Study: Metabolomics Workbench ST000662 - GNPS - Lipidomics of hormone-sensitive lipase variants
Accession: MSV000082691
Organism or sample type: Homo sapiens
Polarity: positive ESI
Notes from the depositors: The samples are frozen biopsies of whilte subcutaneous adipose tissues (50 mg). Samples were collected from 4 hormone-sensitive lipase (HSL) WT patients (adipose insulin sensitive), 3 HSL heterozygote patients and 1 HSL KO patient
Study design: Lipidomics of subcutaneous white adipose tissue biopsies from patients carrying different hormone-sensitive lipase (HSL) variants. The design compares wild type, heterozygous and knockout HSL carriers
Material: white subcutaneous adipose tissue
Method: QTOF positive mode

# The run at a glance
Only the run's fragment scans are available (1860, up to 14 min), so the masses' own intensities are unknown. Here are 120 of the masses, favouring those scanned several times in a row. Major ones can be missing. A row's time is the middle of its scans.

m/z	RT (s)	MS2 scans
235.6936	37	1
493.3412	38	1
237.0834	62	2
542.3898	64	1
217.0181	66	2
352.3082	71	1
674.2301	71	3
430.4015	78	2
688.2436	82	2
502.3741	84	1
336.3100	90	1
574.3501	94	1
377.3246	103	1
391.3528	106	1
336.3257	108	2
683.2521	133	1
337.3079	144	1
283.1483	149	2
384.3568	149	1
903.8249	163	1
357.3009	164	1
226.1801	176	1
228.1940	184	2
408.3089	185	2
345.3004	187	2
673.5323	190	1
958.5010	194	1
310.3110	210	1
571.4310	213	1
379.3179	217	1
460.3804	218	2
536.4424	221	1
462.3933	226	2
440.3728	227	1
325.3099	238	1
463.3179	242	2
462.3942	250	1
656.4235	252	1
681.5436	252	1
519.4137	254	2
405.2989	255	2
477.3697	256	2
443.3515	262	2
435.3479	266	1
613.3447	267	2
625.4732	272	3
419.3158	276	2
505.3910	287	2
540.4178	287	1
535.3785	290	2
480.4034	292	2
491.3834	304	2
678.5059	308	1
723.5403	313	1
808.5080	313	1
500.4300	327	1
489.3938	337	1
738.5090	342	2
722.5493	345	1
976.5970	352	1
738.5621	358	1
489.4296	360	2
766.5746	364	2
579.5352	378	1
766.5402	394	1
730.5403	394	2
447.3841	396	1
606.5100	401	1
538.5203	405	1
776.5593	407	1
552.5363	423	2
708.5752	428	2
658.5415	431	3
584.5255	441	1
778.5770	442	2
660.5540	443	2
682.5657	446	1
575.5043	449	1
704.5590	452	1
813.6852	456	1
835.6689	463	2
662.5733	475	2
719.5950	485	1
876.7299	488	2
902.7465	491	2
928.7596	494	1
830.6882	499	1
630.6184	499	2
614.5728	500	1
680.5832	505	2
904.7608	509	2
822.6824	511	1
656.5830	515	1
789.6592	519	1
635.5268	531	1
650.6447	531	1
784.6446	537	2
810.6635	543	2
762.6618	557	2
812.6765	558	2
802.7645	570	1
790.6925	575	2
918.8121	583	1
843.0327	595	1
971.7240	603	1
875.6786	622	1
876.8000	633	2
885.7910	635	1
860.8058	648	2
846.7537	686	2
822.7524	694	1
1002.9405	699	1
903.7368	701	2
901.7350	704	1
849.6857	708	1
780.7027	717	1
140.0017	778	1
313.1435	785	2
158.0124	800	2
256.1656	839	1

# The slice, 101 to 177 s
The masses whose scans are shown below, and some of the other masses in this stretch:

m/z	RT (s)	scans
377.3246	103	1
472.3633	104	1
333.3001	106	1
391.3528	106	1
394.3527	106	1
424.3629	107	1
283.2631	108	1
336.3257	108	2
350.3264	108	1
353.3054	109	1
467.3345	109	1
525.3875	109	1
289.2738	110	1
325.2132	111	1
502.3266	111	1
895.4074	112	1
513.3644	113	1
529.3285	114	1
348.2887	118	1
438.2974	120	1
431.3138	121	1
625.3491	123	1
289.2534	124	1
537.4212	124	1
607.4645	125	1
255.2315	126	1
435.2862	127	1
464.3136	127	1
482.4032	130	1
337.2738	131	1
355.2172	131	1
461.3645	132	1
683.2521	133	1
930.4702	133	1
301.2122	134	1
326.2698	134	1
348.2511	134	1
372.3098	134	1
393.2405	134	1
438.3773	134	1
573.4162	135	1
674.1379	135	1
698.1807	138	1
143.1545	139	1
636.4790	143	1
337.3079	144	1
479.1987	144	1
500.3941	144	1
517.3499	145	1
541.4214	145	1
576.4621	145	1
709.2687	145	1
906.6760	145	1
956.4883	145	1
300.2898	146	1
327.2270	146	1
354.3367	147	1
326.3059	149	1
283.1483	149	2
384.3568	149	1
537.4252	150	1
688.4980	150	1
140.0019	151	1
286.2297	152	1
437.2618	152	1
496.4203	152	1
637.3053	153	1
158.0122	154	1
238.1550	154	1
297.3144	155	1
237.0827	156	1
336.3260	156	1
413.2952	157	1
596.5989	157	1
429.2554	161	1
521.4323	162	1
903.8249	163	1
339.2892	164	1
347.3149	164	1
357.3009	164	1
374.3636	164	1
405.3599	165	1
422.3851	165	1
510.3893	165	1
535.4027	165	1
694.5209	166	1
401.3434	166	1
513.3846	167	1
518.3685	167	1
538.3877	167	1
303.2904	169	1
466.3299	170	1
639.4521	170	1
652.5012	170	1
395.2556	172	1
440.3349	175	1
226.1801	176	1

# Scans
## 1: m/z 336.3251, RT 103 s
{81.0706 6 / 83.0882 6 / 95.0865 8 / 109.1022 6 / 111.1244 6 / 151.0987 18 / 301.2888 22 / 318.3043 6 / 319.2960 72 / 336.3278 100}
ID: Ion formula probably C22H42NO+.

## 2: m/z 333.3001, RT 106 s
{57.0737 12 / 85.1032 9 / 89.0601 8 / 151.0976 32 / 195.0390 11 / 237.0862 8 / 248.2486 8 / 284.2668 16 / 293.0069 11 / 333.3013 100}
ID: [M+H]+ of C19H40O4; a weak lead is 2-[2-(2-tridecoxyethoxy)ethoxy]ethanol, CCCCCCCCCCCCCOCCOCCOCCO or something close to it.

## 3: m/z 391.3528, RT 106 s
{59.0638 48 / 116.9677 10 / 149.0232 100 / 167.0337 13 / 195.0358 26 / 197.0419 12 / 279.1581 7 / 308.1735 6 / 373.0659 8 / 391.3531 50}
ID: The ion is C21H47N2O4+. Another ion of the same compound would help confirm this.

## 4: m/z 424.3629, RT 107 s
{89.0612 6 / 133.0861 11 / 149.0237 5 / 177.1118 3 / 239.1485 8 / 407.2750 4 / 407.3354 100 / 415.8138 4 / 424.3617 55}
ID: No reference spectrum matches. Formula candidates: C26H50NOS+ 0.10.

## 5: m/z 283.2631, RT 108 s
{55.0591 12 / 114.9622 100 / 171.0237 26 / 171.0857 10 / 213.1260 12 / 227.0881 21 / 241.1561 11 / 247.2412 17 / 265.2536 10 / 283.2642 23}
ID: The ion is C18H35O2+. Much of the strong signal is not assigned to this ion.

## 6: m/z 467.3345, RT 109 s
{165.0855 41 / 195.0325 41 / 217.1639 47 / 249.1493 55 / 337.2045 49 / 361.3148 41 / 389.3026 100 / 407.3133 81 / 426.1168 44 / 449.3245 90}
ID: Ion formula probably C27H47O6+. This scan alone may not settle the call.

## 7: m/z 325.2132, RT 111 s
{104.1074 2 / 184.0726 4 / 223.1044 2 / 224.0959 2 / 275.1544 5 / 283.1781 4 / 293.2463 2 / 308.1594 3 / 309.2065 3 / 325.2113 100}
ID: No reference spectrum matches. No confident formula. Low-mass fragments fit 104.1074 C5H14NO+.

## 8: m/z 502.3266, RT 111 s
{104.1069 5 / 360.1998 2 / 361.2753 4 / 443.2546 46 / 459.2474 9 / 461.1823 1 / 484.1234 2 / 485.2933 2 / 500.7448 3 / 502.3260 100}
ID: Probably LPC O-16:1, C24H50NO6P, as [M+Na]+.
Peak assignments: 104.1069: C5H14NO+ | 361.2753: C23H37O3+ | 443.2546: C21H41NaO6P+ loss of C3H9N | 502.3260: C24H50NNaO6P+ (precursor)

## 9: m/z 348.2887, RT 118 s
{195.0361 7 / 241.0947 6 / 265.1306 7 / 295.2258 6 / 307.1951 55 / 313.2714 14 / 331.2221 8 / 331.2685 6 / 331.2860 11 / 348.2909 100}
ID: Ion formula probably C22H38NO2+.

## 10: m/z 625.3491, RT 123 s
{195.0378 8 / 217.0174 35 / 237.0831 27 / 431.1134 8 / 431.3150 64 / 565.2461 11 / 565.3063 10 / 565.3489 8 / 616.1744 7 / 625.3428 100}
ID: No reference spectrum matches. Formula candidates: C30H54N2NaO8S+ 0.12.

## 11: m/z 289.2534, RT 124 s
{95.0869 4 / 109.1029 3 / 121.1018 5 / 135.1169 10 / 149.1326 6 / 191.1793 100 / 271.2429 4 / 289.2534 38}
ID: The ion is C20H33O+.
Peak assignments: 121.1018: C9H13+ loss of C11H20O | 135.1169: C10H15+ loss of C10H18O | 149.1326: C11H17+ loss of C9H16O | 191.1793: C14H23+ loss of C6H10O | 271.2429: C20H31+ loss of H2O | 289.2534: C20H33O+ (precursor)

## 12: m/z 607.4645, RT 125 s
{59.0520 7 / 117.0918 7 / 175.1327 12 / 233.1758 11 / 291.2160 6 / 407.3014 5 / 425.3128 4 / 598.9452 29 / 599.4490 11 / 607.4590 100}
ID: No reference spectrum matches. No confident formula. Low-mass fragments fit 117.0918 C6H13O2+.

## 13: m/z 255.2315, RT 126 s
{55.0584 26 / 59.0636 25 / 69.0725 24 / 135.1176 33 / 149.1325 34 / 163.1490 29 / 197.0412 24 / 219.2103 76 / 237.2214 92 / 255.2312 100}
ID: Ion formula probably C16H31O2+. This spectrum alone may not be enough to confirm it.

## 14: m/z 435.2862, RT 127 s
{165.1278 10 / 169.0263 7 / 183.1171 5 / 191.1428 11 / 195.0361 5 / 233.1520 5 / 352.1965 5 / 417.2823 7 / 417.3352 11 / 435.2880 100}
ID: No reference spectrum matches. No confident formula.

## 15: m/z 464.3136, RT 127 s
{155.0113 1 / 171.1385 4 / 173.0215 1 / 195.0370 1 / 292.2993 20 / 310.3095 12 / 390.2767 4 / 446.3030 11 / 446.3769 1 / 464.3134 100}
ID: Lipid LPE O-18:2 (C23H46NO6P, [M+H]+); chains and positions are not fixed.
Peak assignments: 171.1385: C10H19O2+ | 292.2993: C20H38N+ loss of C3H9O6P | 310.3095: C20H40NO+ loss of C3H7O5P | 390.2767: C20H41NO4P+ loss of C3H6O2 | 446.3030: C23H45NO5P+ loss of H2O | 464.3134: C23H47NO6P+ (precursor)

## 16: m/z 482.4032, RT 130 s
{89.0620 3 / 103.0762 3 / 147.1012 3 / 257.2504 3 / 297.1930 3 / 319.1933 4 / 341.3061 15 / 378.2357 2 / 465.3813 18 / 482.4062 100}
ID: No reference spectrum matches. No confident formula. Low-mass fragments fit 103.0762 C5H11O2+.

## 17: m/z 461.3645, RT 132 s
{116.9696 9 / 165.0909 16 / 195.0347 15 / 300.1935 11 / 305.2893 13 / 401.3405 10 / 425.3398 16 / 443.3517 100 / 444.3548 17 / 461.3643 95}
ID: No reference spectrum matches. Formula candidates: C29H49O4+ 0.80. Under C29H49O4+: peaks explained: 443.3517 C29H47O3+, 401.3405 C27H45O2+, 165.0909 C10H13O2+.

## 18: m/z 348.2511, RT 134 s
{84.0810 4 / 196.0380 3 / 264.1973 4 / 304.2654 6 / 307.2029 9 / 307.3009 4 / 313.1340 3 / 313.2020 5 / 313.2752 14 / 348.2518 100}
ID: The ion is C19H35NNaO3+. Another ion of the same compound would help confirm this.

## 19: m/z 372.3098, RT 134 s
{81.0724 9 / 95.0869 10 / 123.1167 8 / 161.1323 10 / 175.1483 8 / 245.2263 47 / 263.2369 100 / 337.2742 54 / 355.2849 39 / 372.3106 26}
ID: The ion is C21H42NO4+. Class: Fatty Acyls.
Peak assignments: 123.1167: C9H15+ | 161.1323: C12H17+ | 175.1483: C13H19+ | 245.2263: C18H29+ | 263.2369: C18H31O+ | 337.2742: C21H37O3+ loss of H2O + NH3 | 355.2849: C21H39O4+ loss of NH3 | 372.3106: C21H42NO4+ (precursor)

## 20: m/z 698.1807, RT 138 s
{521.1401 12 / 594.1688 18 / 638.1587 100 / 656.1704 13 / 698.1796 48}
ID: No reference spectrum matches. No confident formula. Losses from the precursor: C2H2O to 656.1704, C2H4O2 to 638.1587.

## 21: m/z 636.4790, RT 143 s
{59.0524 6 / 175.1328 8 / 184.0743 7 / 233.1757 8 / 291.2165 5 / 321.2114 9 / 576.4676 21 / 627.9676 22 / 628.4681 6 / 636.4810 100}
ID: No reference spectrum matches. No confident formula.

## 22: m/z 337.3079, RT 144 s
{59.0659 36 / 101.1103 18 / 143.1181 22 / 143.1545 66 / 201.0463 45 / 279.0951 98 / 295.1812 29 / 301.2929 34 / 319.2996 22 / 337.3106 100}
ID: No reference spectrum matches. No confident formula. Losses from the precursor: H2O to 319.2996.

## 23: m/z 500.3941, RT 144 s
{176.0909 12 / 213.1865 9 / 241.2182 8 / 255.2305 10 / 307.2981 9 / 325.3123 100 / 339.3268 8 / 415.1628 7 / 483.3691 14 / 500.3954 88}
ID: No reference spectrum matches. No confident formula. Losses from the precursor: NH3 to 483.3691.

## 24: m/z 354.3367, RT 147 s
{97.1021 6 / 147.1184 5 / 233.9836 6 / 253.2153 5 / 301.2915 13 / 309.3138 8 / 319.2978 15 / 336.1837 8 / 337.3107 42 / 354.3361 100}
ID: The ion is C22H44NO2+.
Peak assignments: 97.1021: C7H13+ | 301.2915: C22H37+ loss of 2 H2O + NH3 | 337.3107: C22H41O2+ loss of NH3 | 354.3361: C22H44NO2+ (precursor)

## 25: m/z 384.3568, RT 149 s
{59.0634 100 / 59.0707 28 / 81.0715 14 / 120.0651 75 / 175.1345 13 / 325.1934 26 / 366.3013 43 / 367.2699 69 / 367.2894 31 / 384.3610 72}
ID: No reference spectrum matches. No confident formula. Low-mass fragments fit 120.0651 C4H10NO3+.

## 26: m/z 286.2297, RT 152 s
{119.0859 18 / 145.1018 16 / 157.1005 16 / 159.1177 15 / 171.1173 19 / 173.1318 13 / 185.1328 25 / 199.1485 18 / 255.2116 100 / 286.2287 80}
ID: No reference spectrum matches. No confident formula. Low-mass fragments fit 171.1173 C13H15+, 159.1177 C12H15+, 145.1018 C11H13+, 119.0859 C9H11+.

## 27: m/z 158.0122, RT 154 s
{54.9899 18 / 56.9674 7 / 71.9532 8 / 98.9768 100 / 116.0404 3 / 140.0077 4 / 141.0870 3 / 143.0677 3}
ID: Likely inorganic or metal-containing ion.

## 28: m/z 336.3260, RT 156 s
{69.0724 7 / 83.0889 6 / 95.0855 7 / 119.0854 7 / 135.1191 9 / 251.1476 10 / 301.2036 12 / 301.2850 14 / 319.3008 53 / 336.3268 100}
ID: The ion is C22H42NO+.

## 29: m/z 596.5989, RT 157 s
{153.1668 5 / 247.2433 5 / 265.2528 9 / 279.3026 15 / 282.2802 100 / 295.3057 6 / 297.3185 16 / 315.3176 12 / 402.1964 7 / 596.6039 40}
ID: Ion formula probably C38H78NO3+.
Peak assignments: 247.2433: C18H31+ | 265.2528: C18H33O+ | 282.2802: C18H36NO+ | 596.6039: C38H78NO3+ (precursor)

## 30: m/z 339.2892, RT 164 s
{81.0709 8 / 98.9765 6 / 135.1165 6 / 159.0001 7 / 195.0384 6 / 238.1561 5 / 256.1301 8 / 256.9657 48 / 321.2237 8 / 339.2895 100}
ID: Ion formula probably C21H39O3+.

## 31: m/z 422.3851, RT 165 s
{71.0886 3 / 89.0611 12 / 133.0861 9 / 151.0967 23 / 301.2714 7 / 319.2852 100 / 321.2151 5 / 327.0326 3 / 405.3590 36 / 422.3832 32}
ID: Ion C23H52NO5+, likely [M+NH4]+ of C23H48O5; structure open. Class: Organooxygen compounds.
Peak assignments: 151.0967: C6H15O4+ | 319.2852: C18H39O4+ loss of C5H13NO | 405.3590: C23H49O5+ loss of NH3 | 422.3832: C23H52NO5+ (precursor)

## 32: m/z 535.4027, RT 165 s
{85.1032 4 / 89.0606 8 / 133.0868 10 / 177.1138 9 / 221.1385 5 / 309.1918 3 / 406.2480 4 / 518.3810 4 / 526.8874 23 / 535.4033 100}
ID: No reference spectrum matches. No confident formula. Low-mass fragments fit 133.0868 C6H13O3+, 89.0606 C4H9O2+.

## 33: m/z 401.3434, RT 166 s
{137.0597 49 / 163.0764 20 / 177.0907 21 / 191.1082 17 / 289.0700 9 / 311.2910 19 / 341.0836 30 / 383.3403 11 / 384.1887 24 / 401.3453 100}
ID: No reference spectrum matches. No confident formula.

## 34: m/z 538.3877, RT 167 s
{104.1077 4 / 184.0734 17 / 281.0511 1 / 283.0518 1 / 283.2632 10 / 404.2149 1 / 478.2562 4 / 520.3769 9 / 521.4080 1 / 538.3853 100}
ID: LPC 19:0, C27H56NO7P, [M+H]+; lysophosphatidylcholine by its class-specific fragments. Branching and the place of the chain on the backbone are not determined.
Peak assignments: 104.1077: C5H14NO+ | 184.0734: C5H15NO4P+ | 283.2632: C18H35O2+ | 520.3769: C27H55NO6P+ loss of H2O | 538.3853: C27H57NO7P+ (precursor)

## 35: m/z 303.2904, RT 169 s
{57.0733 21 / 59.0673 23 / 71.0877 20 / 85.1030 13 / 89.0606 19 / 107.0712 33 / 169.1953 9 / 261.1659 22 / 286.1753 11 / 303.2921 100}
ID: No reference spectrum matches. No confident formula. Low-mass fragments fit 169.1953 C12H25+, 107.0712 C4H11O3+, 89.0606 C4H9O2+.

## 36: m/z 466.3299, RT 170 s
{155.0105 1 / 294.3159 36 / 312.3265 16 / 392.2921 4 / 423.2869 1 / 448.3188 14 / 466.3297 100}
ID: Ion C23H49NO6P+, likely [M+H]+ of C23H48NO6P; structure open.
Peak assignments: 294.3159: C20H40N+ loss of C3H9O6P | 312.3265: C20H42NO+ loss of C3H7O5P | 392.2921: C20H43NO4P+ loss of C3H6O2 | 448.3188: C23H47NO5P+ loss of H2O | 466.3297: C23H49NO6P+ (precursor)

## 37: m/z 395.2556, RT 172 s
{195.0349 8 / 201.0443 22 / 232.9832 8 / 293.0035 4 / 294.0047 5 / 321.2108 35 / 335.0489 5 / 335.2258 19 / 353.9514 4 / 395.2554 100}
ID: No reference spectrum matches. No confident formula.

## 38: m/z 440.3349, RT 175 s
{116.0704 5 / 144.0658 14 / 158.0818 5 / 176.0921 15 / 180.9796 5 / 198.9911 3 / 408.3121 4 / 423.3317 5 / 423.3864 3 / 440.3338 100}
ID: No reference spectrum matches. No confident formula. Low-mass fragments fit 158.0818 C7H12NO3+, 144.0658 C6H10NO3+, 116.0704 C5H10NO2+.

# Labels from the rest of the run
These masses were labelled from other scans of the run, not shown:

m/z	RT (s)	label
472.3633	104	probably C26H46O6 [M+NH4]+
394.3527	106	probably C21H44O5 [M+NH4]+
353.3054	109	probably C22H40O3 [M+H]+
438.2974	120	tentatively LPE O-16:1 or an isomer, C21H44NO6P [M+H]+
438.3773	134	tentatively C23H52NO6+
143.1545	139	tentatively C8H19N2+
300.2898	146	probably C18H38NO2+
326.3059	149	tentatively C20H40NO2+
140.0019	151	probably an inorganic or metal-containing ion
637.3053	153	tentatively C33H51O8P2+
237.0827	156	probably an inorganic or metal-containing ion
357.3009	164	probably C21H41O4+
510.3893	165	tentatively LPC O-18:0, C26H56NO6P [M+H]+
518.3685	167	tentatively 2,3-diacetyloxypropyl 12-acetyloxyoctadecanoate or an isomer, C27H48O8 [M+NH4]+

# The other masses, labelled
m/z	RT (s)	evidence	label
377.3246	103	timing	probably [M+H]+ of the molecule that gives 394.3527 (C21H44O5)
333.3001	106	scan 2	tentatively 2-[2-(2-tridecoxyethoxy)ethoxy]ethanol or an isomer, C19H40O4 [M+H]+, usually a lab contaminant
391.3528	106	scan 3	probably C21H47N2O4+
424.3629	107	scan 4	unlabelled
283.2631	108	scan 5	probably C18H35O2+ (the spectrum may be mixed)
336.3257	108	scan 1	tentatively C22H42NO+
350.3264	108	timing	probably [M+NH4]+ of the molecule that gives 333.3001 (tentatively 2-[2-(2-tridecoxyethoxy)ethoxy]ethanol or an isomer), usually a lab contaminant
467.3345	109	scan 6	tentatively C27H47O6+
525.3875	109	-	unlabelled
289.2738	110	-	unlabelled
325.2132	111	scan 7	unlabelled
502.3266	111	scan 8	likely LPC O-16:1, C24H50NO6P [M+Na]+
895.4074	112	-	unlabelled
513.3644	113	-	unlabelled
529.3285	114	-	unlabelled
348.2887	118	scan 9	tentatively C22H38NO2+
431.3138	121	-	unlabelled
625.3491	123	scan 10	unlabelled
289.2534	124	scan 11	C20H33O+
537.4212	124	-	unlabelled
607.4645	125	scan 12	unlabelled
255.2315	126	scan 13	tentatively C16H31O2+
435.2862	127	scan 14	unlabelled
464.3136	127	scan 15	LPE O-18:2, C23H46NO6P [M+H]+
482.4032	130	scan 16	unlabelled
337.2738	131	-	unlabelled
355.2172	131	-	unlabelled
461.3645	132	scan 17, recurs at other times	unlabelled (perhaps background, or a peak's tail)
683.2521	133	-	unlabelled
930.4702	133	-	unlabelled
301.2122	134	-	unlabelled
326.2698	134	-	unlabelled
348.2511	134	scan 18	probably C19H35NNaO3+
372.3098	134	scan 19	C21H42NO4+
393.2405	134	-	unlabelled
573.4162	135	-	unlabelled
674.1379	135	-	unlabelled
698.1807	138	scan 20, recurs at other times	unlabelled (perhaps background, or a peak's tail)
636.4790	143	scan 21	unlabelled
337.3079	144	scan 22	unlabelled
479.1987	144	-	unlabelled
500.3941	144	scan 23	unlabelled
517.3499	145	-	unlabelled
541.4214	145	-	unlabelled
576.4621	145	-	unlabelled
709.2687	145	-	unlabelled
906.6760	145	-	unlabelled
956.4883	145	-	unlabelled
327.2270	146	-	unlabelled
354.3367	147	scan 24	C22H44NO2+
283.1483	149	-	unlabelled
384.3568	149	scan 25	unlabelled
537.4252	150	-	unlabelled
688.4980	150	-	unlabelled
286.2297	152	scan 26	unlabelled
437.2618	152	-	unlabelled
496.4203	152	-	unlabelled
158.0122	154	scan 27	probably an inorganic or metal-containing ion
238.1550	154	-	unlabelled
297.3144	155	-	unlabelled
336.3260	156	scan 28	probably C22H42NO+
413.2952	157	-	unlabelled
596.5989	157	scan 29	tentatively C38H78NO3+
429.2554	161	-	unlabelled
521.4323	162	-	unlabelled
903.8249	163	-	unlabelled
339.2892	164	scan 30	tentatively C21H39O3+
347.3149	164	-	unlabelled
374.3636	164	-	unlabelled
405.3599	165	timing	probably [M+H]+ of the molecule that gives 422.3851 (C23H48O5)
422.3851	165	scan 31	probably C23H48O5 [M+NH4]+
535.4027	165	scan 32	unlabelled
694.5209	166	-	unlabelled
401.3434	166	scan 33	unlabelled
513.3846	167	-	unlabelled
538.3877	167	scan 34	LPC 19:0, C27H56NO7P [M+H]+
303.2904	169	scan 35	unlabelled
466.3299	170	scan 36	probably C23H48NO6P [M+H]+
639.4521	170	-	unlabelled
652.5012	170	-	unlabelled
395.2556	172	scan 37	unlabelled
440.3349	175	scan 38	unlabelled
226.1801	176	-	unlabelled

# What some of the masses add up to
- At 106 s, 2 masses probably come from one molecule, tentatively 2-[2-(2-tridecoxyethoxy)ethoxy]ethanol or an isomer (C19H40O4), usually a lab contaminant: 333.3001 [M+H]+ and 350.3264 [M+NH4]+.
- At 106 s, 2 masses probably come from one molecule, C21H44O5: 394.3527 [M+NH4]+ and 377.3246 [M+H]+.
- At 165 s, 2 masses probably come from one molecule, C23H48O5: 422.3851 [M+NH4]+ and 405.3599 [M+H]+.